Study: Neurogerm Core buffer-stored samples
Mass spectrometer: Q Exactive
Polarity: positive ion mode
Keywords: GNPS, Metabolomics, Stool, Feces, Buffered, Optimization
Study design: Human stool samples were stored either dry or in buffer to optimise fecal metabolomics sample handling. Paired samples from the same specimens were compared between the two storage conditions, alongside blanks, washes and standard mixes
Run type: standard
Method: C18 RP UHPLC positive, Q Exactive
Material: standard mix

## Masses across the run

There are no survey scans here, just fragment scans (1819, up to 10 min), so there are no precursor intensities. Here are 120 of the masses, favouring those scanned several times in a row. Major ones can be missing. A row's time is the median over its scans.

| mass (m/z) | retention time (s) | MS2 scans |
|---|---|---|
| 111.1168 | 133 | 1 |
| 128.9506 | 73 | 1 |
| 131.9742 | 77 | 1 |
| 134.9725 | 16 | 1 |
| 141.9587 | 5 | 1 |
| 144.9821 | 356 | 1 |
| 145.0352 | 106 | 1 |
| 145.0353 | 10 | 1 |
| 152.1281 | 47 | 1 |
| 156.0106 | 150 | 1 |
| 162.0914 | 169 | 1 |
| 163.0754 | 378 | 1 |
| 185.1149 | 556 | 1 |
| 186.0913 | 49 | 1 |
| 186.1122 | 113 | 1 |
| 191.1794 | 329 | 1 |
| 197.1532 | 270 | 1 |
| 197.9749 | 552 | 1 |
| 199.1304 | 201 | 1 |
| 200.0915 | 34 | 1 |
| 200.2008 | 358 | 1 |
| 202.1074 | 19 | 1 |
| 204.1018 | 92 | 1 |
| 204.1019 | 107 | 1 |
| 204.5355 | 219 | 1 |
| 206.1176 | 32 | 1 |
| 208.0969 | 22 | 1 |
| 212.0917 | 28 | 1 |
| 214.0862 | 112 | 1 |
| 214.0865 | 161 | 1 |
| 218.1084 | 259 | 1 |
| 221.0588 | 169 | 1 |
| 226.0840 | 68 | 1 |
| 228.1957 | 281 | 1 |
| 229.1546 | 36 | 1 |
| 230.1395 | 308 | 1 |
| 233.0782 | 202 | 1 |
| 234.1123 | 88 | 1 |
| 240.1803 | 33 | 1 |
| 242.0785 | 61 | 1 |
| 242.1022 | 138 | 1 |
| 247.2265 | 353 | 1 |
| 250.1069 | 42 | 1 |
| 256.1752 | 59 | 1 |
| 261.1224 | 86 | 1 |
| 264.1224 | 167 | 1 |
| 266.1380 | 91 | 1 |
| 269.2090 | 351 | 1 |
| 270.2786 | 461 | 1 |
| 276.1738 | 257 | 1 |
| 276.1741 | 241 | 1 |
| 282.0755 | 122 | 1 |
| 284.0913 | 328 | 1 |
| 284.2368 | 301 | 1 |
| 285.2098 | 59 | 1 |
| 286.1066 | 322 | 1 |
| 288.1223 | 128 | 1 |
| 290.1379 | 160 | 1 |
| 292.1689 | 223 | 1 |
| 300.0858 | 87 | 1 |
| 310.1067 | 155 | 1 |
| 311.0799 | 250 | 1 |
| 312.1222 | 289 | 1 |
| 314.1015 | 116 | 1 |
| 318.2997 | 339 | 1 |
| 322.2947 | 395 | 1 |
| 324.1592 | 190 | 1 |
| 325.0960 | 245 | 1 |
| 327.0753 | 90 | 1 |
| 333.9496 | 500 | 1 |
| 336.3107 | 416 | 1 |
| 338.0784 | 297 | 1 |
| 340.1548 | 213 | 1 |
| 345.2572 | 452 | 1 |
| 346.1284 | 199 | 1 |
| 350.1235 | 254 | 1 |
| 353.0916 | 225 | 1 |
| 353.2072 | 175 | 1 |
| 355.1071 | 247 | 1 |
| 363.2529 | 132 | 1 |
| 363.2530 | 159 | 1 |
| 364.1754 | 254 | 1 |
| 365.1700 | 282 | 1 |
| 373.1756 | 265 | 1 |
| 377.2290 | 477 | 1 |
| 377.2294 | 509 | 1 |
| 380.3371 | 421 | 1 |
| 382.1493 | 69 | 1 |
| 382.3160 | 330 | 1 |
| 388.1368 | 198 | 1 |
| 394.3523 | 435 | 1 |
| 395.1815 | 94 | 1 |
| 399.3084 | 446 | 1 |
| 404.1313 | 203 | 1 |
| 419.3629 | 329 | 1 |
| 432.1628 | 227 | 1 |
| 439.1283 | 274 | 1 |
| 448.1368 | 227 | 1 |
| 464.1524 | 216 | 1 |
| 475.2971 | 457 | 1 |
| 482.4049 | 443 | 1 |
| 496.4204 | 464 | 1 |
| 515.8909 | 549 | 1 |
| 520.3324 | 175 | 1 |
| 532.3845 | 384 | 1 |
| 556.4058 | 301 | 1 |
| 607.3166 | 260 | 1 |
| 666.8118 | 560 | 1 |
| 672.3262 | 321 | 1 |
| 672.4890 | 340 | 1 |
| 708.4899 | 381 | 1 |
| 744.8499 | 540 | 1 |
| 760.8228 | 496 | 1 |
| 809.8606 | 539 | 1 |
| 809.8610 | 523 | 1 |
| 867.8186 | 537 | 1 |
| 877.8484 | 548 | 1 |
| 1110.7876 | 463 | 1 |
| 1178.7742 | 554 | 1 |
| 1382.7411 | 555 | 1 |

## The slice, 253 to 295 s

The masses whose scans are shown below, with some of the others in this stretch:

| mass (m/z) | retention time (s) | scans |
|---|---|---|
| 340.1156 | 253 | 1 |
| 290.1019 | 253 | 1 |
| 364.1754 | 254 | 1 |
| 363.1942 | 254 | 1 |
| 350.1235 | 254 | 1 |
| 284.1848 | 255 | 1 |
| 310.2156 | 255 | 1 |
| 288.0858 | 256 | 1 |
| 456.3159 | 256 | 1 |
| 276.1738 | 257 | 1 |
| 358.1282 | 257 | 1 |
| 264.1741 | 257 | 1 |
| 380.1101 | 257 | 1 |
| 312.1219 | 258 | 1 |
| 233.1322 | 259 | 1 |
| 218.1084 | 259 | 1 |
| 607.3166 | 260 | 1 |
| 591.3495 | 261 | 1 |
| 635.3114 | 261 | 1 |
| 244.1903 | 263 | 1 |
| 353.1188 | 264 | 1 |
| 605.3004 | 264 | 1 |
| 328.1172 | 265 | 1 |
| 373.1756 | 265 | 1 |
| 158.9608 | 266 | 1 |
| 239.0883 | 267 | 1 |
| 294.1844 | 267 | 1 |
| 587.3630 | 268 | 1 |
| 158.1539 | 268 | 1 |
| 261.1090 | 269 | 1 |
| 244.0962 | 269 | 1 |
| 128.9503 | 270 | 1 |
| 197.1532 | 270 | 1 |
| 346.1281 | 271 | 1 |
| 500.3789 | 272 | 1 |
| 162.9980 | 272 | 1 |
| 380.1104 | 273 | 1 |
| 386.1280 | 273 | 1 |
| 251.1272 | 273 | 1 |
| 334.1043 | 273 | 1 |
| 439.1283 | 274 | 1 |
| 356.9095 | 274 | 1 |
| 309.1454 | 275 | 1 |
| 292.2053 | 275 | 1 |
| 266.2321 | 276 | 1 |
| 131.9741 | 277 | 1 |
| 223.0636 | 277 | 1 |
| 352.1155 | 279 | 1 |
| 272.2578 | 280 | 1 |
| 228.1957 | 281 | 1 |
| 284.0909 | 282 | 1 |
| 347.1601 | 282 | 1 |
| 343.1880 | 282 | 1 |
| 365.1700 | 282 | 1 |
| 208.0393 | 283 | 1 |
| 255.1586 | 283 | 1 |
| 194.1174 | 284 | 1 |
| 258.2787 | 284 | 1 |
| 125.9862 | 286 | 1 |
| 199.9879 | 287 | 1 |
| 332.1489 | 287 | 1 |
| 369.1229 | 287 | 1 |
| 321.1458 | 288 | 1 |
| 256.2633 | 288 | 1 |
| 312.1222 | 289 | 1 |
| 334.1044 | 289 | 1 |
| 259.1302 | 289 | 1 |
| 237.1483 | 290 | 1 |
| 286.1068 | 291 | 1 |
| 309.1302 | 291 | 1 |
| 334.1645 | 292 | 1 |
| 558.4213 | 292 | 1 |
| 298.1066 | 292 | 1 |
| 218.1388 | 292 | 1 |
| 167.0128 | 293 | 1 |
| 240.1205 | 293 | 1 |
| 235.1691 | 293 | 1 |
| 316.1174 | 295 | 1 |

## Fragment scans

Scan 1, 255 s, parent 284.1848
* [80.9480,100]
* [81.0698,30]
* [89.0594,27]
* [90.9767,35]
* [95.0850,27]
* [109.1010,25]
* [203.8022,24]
Ion formula probably C15H26NO4+.

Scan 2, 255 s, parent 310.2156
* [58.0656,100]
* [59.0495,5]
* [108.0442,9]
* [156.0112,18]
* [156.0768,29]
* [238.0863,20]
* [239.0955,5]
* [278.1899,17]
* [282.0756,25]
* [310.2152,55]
Losses from the precursor: CH4O to 278.1899. By mass alone: 59.0495 C3H7O+, 58.0656 C3H8N+. Ranked ion formulas (unconfirmed): C21H28NO+, score 0.43. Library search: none.

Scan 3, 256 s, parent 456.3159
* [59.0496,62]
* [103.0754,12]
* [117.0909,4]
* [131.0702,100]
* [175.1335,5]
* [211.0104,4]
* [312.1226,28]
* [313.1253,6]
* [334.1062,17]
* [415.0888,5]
Ion C21H46NO9+, likely [M+NH4]+ of C21H42O9; structure open.
Peak assignments:
  m/z 59.0496 C3H7O+
  m/z 103.0754 C5H11O2+
  m/z 117.0909 C6H13O2+
  m/z 131.0702 C6H11O3+
  m/z 175.1335 C9H19O3+
Chance of each structure for C21H42O9 [M+NH4]+:
  0.15 CC(O)COC(C)COC(C)COC(C)COC(C)COC(C)COC(C)C(=O)O (in silico)
  0.05 CC(O)COC(C)COC(C)COC(C)COC(C)COC(C)COCCC(=O)O
  0.80 not listed

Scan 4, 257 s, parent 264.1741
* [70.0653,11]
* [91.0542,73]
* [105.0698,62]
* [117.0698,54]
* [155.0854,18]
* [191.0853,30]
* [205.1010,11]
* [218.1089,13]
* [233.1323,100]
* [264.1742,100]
C19H21N, seen as [M+H]+. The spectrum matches Nortriptyline, CNCCC=C1c2ccccc2CCc2ccccc21 (MSI level 2).
Peak assignments:
  m/z 70.0653 C4H8N+ loss of C15H14
  m/z 91.0542 C7H7+ benzyl/tropylium
  m/z 105.0698 C8H9+ loss of C11H13N
  m/z 117.0698 C9H9+ loss of C10H13N
  m/z 155.0854 C12H11+ loss of C7H11N
  m/z 191.0853 C15H11+ loss of C4H11N
  m/z 205.1010 C16H13+ (piece *C=C1c2ccccc2CCc2ccccc21)
  m/z 218.1089 C17H14+•
  m/z 233.1323 C18H17+ loss of CH5N
  m/z 264.1742 C19H22N+ (precursor)

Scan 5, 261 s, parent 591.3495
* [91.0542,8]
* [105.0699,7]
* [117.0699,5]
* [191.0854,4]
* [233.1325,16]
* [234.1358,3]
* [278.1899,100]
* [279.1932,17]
By mass alone: 117.0699 C9H9+, 105.0699 C8H9+, 91.0542 C7H7+. Formula: undetermined. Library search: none.

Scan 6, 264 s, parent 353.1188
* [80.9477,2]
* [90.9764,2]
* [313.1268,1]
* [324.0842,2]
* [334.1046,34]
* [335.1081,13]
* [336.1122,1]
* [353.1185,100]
Ion formula probably C18H19NNaO5+. What was isolated is the M+1 isotope of that ion.

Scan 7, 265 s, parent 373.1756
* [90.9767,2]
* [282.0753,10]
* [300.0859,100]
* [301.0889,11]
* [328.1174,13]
Losses from the precursor: C2H7N to 328.1174. Ranked ion formulas (unconfirmed): C20H25N2O5+, score 0.37. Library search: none.

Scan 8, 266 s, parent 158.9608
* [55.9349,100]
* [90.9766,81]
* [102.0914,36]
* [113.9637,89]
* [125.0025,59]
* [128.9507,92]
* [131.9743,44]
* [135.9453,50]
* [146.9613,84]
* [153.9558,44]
Likely inorganic or metal-containing ion.

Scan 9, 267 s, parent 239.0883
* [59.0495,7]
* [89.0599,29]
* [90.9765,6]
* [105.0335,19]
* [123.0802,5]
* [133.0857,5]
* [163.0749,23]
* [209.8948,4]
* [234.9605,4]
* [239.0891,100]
Ion C10H16NaO5+, likely [M+Na]+ of C10H16O5; structure open. Another ion of the same compound would help confirm this.
Peak assignments:
  m/z 59.0495 C3H7O+ loss of C7H9NaO4
  m/z 89.0599 C4H9O2+ loss of C6H7NaO3
  m/z 105.0335 C7H5O+
  m/z 123.0802 C8H11O+ loss of C2H5NaO4
  m/z 133.0857 C6H13O3+ loss of C4H3NaO2
  m/z 163.0749 C10H11O2+
  m/z 239.0891 C10H16NaO5+ (precursor)

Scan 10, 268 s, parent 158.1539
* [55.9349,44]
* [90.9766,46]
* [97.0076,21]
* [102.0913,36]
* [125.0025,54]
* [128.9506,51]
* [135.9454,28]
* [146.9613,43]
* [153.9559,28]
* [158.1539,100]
Ion C9H20NO+, likely [M+H]+ of C9H19NO; structure open. Much of the strong signal is not assigned to this ion.

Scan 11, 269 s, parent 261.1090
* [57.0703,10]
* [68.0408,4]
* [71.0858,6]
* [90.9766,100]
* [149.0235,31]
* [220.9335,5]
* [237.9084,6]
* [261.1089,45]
Likely inorganic or metal-containing ion.

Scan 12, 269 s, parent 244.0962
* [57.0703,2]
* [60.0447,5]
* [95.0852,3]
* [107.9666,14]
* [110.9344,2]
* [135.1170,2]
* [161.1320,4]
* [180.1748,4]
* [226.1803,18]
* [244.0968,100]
By mass alone: 135.1170 C10H15+, 95.0852 C7H11+, 60.0447 C2H6NO+, 57.0703 C4H9+. Formula: undetermined. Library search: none.

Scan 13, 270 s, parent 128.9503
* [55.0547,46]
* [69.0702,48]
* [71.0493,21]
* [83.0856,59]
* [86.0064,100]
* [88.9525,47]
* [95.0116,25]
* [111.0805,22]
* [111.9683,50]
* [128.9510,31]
Ion formula probably C2H3Cl2O2+. This spectrum alone may not be enough to confirm it. Much of the strong signal is not assigned to this ion.

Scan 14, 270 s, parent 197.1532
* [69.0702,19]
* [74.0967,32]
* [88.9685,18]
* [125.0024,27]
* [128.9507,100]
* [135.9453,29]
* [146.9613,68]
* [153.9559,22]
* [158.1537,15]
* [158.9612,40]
Ion formula probably C12H21O2+. This spectrum alone may not be enough to confirm it. Much of the strong signal is not assigned to this ion.

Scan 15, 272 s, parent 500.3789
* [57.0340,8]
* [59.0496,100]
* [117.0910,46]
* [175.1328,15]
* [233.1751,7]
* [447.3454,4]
Likely PPG (8), CC(O)COC(C)COC(C)COC(C)COC(C)COC(C)COC(C)COC(C)CO (C24H50O9, [M+NH4]+).
Peak assignments:
  m/z 57.0340 C3H5O+
  m/z 59.0496 C3H7O+
  m/z 117.0910 C6H13O2+
  m/z 175.1328 C9H19O3+
  m/z 233.1751 C12H25O4+
Chance of each structure for C24H50O9 [M+NH4]+:
  0.72 PPG (8), CC(O)COC(C)COC(C)COC(C)COC(C)COC(C)COC(C)COC(C)CO
  0.06 CC(O)COC(C)COC(C)COC(C)COCC(C)OCC(C)OCC(C)OCC(C)O
  0.22 not listed

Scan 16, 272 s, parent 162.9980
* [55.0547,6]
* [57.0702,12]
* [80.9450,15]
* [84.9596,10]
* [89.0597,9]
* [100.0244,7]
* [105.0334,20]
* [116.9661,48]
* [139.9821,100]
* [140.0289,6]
Likely inorganic or metal-containing ion.

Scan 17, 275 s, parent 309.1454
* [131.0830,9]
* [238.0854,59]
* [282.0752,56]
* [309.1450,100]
Ion formula probably C18H22NaO3+. Another ion of the same compound would help confirm this.

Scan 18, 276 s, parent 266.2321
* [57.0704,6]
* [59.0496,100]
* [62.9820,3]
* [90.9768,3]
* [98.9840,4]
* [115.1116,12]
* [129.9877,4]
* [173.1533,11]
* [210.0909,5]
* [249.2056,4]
Tentatively Tri(propylene glycol) butyl ether, CCCCOCC(C)OCC(C)OCC(C)O or a related isomer (C13H28O4, [M+NH4]+).
Peak assignments:
  m/z 57.0704 C4H9+
  m/z 59.0496 C3H7O+
  m/z 115.1116 C7H15O+
  m/z 173.1533 C10H21O2+
Chance of each structure for C13H28O4 [M+NH4]+:
  0.37 Tri(propylene glycol) butyl ether, CCCCOCC(C)OCC(C)OCC(C)O
  0.14 3-[3-(3-butoxypropoxy)propoxy]propan-1-ol, CCCCOCCCOCCCOCCCO
  0.49 not listed

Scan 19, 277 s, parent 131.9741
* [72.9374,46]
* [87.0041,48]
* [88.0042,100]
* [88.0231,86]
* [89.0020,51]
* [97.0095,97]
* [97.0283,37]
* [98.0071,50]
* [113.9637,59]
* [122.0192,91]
Losses from the precursor: H2O to 113.9637. Formula: undetermined. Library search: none.

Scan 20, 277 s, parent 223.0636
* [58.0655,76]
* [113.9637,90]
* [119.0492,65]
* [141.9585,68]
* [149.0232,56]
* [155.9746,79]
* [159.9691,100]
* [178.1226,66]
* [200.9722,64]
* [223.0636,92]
By mass alone: 58.0655 C3H8N+. Formula: undetermined. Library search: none.

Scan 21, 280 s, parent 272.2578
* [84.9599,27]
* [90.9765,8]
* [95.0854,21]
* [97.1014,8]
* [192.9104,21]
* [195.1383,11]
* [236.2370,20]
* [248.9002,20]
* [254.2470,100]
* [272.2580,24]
Ion C16H34NO2+, likely [M+H]+ of C16H33NO2; structure open.
Peak assignments:
  m/z 95.0854 C7H11+
  m/z 97.1014 C7H13+ loss of C9H21NO2
  m/z 236.2370 C16H30N+ loss of 2 H2O
  m/z 254.2470 C16H32NO+ loss of H2O
  m/z 272.2580 C16H34NO2+ (precursor)

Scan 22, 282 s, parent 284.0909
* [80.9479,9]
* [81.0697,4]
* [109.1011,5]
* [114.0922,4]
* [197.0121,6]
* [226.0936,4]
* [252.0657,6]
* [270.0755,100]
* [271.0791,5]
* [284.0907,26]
Ion C16H14NO4+, likely [M+H]+ of C16H13NO4; structure open. A better scan would help confirm this.
Peak assignments:
  m/z 81.0697 C6H9+
  m/z 252.0657 C15H10NO3+ loss of CH4O
  m/z 270.0755 C15H12NO4+ loss of CH2
  m/z 284.0907 C16H14NO4+ (precursor)

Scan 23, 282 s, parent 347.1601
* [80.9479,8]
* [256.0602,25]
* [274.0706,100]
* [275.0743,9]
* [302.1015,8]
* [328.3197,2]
Ion formula probably C18H23N2O5+. Another ion of the same compound would help confirm this.
Peak assignments:
  m/z 274.0706 C14H12NO5+ loss of C4H11N
  m/z 302.1015 C16H16NO5+ loss of C2H7N

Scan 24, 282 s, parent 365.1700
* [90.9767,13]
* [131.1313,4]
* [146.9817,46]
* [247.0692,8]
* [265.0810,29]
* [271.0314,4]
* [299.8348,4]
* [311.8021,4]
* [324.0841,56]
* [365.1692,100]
Ion C14H31NaO7P+, likely [M+Na]+ of C14H31O7P; structure open. Another ion of the same compound would help confirm this.
Peak assignments:
  m/z 146.9817 C2H5NaO4P+
  m/z 247.0692 C8H17NaO5P+ loss of C6H14O2
  m/z 265.0810 C8H19NaO6P+ loss of C6H12O
  m/z 365.1692 C14H31NaO7P+ (precursor)

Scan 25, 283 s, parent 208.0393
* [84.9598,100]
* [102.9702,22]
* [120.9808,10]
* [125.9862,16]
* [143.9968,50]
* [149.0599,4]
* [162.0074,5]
Probably not a sample metabolite as such: calcium adduct ion, CaC7H10N3O2+.

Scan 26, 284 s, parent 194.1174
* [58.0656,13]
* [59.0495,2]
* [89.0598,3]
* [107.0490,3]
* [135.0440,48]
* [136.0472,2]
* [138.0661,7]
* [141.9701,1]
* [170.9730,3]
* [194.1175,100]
Tentatively (4-carboxyphenyl)methyl-trimethylazanium, C[N+](C)(C)Cc1ccc(C(=O)O)cc1 (C11H16NO2, [M]+).
Peak assignments:
  m/z 58.0656 C3H8N+ loss of C8H8O2
  m/z 107.0490 C7H7O+ loss of C4H9NO
  m/z 135.0440 C8H7O2+ loss of C3H9N
  m/z 194.1175 C11H16NO2+ (precursor)
Chance of each structure for C11H16NO2 [M]+:
  0.55 (4-carboxyphenyl)methyl-trimethylazanium, C[N+](C)(C)Cc1ccc(C(=O)O)cc1
  0.06 (3-carboxyphenyl)methyl-trimethylazanium, C[N+](C)(C)Cc1cccc(C(=O)O)c1
  0.39 not listed

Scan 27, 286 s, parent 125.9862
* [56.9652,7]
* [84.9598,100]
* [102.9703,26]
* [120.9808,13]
Probably not a sample metabolite as such: calcium adduct ion, CaC3H4NO2+.

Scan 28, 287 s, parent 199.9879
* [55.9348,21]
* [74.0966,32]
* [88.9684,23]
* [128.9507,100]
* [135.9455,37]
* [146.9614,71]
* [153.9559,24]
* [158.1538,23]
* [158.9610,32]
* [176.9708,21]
Likely inorganic or metal-containing ion.

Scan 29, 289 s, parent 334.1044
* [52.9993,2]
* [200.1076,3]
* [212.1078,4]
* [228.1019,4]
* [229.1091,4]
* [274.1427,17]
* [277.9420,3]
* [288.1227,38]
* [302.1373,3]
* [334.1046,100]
The ion is C18H17NNaO4+. Another ion of the same compound would help confirm this.

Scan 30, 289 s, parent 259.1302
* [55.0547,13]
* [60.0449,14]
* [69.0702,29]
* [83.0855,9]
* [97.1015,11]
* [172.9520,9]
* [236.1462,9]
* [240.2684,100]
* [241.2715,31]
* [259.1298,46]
The ion is C14H20NaO3+. Another ion of the same compound would help confirm this. Much of the strong signal is not assigned to this ion.

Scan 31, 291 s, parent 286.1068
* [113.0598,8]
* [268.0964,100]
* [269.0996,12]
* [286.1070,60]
Ion C16H16NO4+, likely [M+H]+ of C16H15NO4; structure open.
Peak assignments:
  m/z 113.0598 C6H9O2+ loss of C10H7NO2
  m/z 268.0964 C16H14NO3+ loss of H2O
  m/z 286.1070 C16H16NO4+ (precursor)
Chance of each structure for C16H15NO4 [M+H]+:
  0.37 Coumarin 343, O=C(O)c1cc2cc3c4c(c2oc1=O)CCCN4CCC3
  0.63 not listed

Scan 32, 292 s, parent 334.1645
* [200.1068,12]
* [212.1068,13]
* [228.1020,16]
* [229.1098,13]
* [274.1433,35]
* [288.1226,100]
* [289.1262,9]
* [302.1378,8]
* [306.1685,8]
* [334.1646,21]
Ion C18H24NO5+, likely [M+H]+ of C18H23NO5; structure open.
Peak assignments:
  m/z 200.1068 C13H14NO+ loss of C5H10O4
  m/z 212.1068 C14H14NO+ loss of C4H10O4
  m/z 228.1020 C14H14NO2+ loss of C4H10O3
  m/z 229.1098 C14H15NO2+•
  m/z 274.1433 C16H20NO3+ loss of C2H4O2
  m/z 288.1226 C16H18NO4+ loss of C2H6O
  m/z 302.1378 C17H20NO4+ loss of CH4O
  m/z 306.1685 C17H24NO4+ loss of CO
  m/z 334.1646 C18H24NO5+ (precursor)

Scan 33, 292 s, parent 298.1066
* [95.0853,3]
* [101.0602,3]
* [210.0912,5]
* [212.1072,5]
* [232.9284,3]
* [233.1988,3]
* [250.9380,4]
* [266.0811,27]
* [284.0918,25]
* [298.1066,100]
Ion formula probably C17H16NO4+. Another ion of the same compound would help confirm this.
Peak assignments:
  m/z 95.0853 C7H11+
  m/z 101.0602 C5H9O2+ loss of C12H7NO2
  m/z 210.0912 C14H12NO+ loss of C3H4O3
  m/z 212.1072 C14H14NO+ loss of C3H2O3
  m/z 266.0811 C16H12NO3+ loss of CH4O
  m/z 284.0918 C16H14NO4+ loss of CH2
  m/z 298.1066 C17H16NO4+ (precursor)

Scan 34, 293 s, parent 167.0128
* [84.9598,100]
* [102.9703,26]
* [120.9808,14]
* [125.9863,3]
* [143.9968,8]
Likely inorganic or metal-containing ion.

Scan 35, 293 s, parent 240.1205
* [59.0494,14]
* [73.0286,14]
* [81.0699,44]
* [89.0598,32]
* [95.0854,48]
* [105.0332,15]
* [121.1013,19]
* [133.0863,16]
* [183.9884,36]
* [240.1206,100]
Ion C10H19NNaO4+, likely [M+Na]+ of C10H19NO4; structure open. A better scan would help confirm this.
Peak assignments:
  m/z 59.0494 C3H7O+ loss of C7H12NNaO3
  m/z 73.0286 C3H5O2+ loss of C7H14NNaO2
  m/z 81.0699 C6H9+ loss of C4H10NNaO4
  m/z 89.0598 C4H9O2+ loss of C6H10NNaO2
  m/z 95.0854 C7H11+ loss of C3H8NNaO4
  m/z 105.0332 C7H5O+
  m/z 121.1013 C9H13+
  m/z 133.0863 C6H13O3+ loss of C4H6NNaO
  m/z 240.1206 C10H19NNaO4+ (precursor)

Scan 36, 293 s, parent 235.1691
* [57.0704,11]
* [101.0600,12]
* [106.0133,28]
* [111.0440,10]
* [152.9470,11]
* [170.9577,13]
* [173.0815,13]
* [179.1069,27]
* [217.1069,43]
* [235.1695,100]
Ion C15H23O2+, likely [M+H]+ of C15H22O2; structure open.

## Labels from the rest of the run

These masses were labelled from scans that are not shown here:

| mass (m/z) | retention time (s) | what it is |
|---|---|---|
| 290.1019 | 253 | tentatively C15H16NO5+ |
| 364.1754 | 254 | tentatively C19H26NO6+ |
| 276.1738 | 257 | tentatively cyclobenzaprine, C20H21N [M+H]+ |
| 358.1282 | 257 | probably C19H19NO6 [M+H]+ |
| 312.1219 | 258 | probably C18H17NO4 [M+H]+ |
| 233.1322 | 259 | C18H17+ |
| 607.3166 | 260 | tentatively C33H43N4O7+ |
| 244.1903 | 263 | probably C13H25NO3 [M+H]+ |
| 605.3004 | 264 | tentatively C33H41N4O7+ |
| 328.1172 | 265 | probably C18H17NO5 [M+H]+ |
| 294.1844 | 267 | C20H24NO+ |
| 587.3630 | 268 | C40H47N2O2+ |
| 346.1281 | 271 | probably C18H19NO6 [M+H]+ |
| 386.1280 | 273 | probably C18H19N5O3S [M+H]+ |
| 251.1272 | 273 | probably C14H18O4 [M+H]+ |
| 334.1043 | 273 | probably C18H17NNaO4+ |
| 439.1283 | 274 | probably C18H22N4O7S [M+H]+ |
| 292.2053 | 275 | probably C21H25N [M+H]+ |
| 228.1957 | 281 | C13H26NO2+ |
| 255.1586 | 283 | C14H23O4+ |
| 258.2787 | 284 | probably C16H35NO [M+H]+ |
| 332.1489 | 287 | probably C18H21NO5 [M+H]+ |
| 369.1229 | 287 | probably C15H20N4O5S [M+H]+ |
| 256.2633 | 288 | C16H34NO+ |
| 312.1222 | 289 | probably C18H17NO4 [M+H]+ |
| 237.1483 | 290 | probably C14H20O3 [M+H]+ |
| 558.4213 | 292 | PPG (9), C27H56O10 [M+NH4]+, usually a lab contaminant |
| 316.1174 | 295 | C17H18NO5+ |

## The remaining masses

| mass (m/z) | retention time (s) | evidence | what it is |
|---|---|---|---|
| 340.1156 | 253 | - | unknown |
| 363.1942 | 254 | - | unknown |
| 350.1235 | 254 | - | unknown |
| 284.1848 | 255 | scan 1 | tentatively C15H26NO4+ |
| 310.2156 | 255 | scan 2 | unknown |
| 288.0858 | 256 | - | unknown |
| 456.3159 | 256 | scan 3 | probably C21H42O9 [M+NH4]+ |
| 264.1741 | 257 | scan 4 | putatively Nortriptyline, C19H21N [M+H]+ |
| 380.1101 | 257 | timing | probably [M+Na]+ of the molecule that gives 358.1282 (C19H19NO6) |
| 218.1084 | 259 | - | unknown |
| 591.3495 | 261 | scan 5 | unknown |
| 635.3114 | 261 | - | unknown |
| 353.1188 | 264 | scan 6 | perhaps an isotope peak of C18H19NNaO5+ |
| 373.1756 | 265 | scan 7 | unknown |
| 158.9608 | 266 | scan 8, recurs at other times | probably an inorganic or metal-containing ion (perhaps background, or a peak's tail) |
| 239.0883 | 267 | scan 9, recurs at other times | probably C10H16O5 [M+Na]+ (perhaps background, or a peak's tail) |
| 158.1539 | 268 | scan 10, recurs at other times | probably C9H19NO [M+H]+ (the spectrum may be mixed) (perhaps background, or a peak's tail) |
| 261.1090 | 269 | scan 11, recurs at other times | probably an inorganic or metal-containing ion (perhaps background, or a peak's tail) |
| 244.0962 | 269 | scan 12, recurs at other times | unknown (perhaps background, or a peak's tail) |
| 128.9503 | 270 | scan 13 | tentatively C2H3Cl2O2+ (the spectrum may be mixed) |
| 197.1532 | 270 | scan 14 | tentatively C12H21O2+ (the spectrum may be mixed) |
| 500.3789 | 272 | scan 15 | likely PPG (8), C24H50O9 [M+NH4]+, usually a lab contaminant |
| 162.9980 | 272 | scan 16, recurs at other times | probably an inorganic or metal-containing ion (perhaps background, or a peak's tail) |
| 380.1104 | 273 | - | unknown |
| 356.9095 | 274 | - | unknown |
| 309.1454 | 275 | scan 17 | tentatively C18H22NaO3+ |
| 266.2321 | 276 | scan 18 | tentatively Tri(propylene glycol) butyl ether or an isomer, C13H28O4 [M+NH4]+, usually a lab contaminant |
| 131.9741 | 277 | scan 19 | unknown |
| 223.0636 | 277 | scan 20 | unknown |
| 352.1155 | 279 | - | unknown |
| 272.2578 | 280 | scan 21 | probably C16H33NO2 [M+H]+ |
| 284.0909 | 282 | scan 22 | probably C16H13NO4 [M+H]+ |
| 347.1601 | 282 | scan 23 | tentatively C18H23N2O5+ |
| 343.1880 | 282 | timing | probably [M+H]+ of the molecule that gives 365.1700 (C14H31O7P) |
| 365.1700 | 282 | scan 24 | probably C14H31O7P [M+Na]+ |
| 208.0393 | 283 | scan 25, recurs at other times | probably a calcium adduct ion (perhaps background, or a peak's tail) |
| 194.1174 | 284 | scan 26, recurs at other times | tentatively (4-carboxyphenyl)methyl-trimethylazanium, C11H16NO2 [M]+, usually a lab contaminant (perhaps background, or a peak's tail) |
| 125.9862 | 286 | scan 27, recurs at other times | probably a calcium adduct ion (perhaps background, or a peak's tail) |
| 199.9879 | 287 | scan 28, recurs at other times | probably an inorganic or metal-containing ion (perhaps background, or a peak's tail) |
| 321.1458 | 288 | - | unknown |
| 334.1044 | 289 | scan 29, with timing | probably [M+Na]+ of the molecule that gives 312.1222 (C18H17NO4) |
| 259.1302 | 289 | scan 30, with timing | probably [M+Na]+ of the molecule that gives 237.1483 (C14H20O3) |
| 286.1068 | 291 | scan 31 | probably C16H15NO4 [M+H]+ |
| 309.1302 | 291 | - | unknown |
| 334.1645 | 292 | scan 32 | probably C18H23NO5 [M+H]+ |
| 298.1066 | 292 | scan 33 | tentatively C17H16NO4+ |
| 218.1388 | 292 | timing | probably [M+H]+ of the molecule that gives 240.1205 (C10H19NO4) |
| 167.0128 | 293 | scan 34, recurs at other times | probably an inorganic or metal-containing ion (perhaps background, or a peak's tail) |
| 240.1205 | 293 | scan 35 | probably C10H19NO4 [M+Na]+ |
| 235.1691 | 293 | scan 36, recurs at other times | probably C15H22O2 [M+H]+ (perhaps background, or a peak's tail) |

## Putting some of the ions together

- At 257 s, 2 masses probably come from one molecule, C19H19NO6: 358.1282 [M+H]+ and 380.1101 [M+Na]+.
- At 282 s, 2 masses probably come from one molecule, C14H31O7P: 365.1700 [M+Na]+ and 343.1880 [M+H]+.
- At 289 s, 2 masses probably come from one molecule, C18H17NO4: 312.1222 [M+H]+ and 334.1044 [M+Na]+.
- At 290 s, 2 masses probably come from one molecule, C14H20O3: 237.1483 [M+H]+ and 259.1302 [M+Na]+.
- At 293 s, 2 masses probably come from one molecule, C10H19NO4: 240.1205 [M+Na]+ and 218.1388 [M+H]+.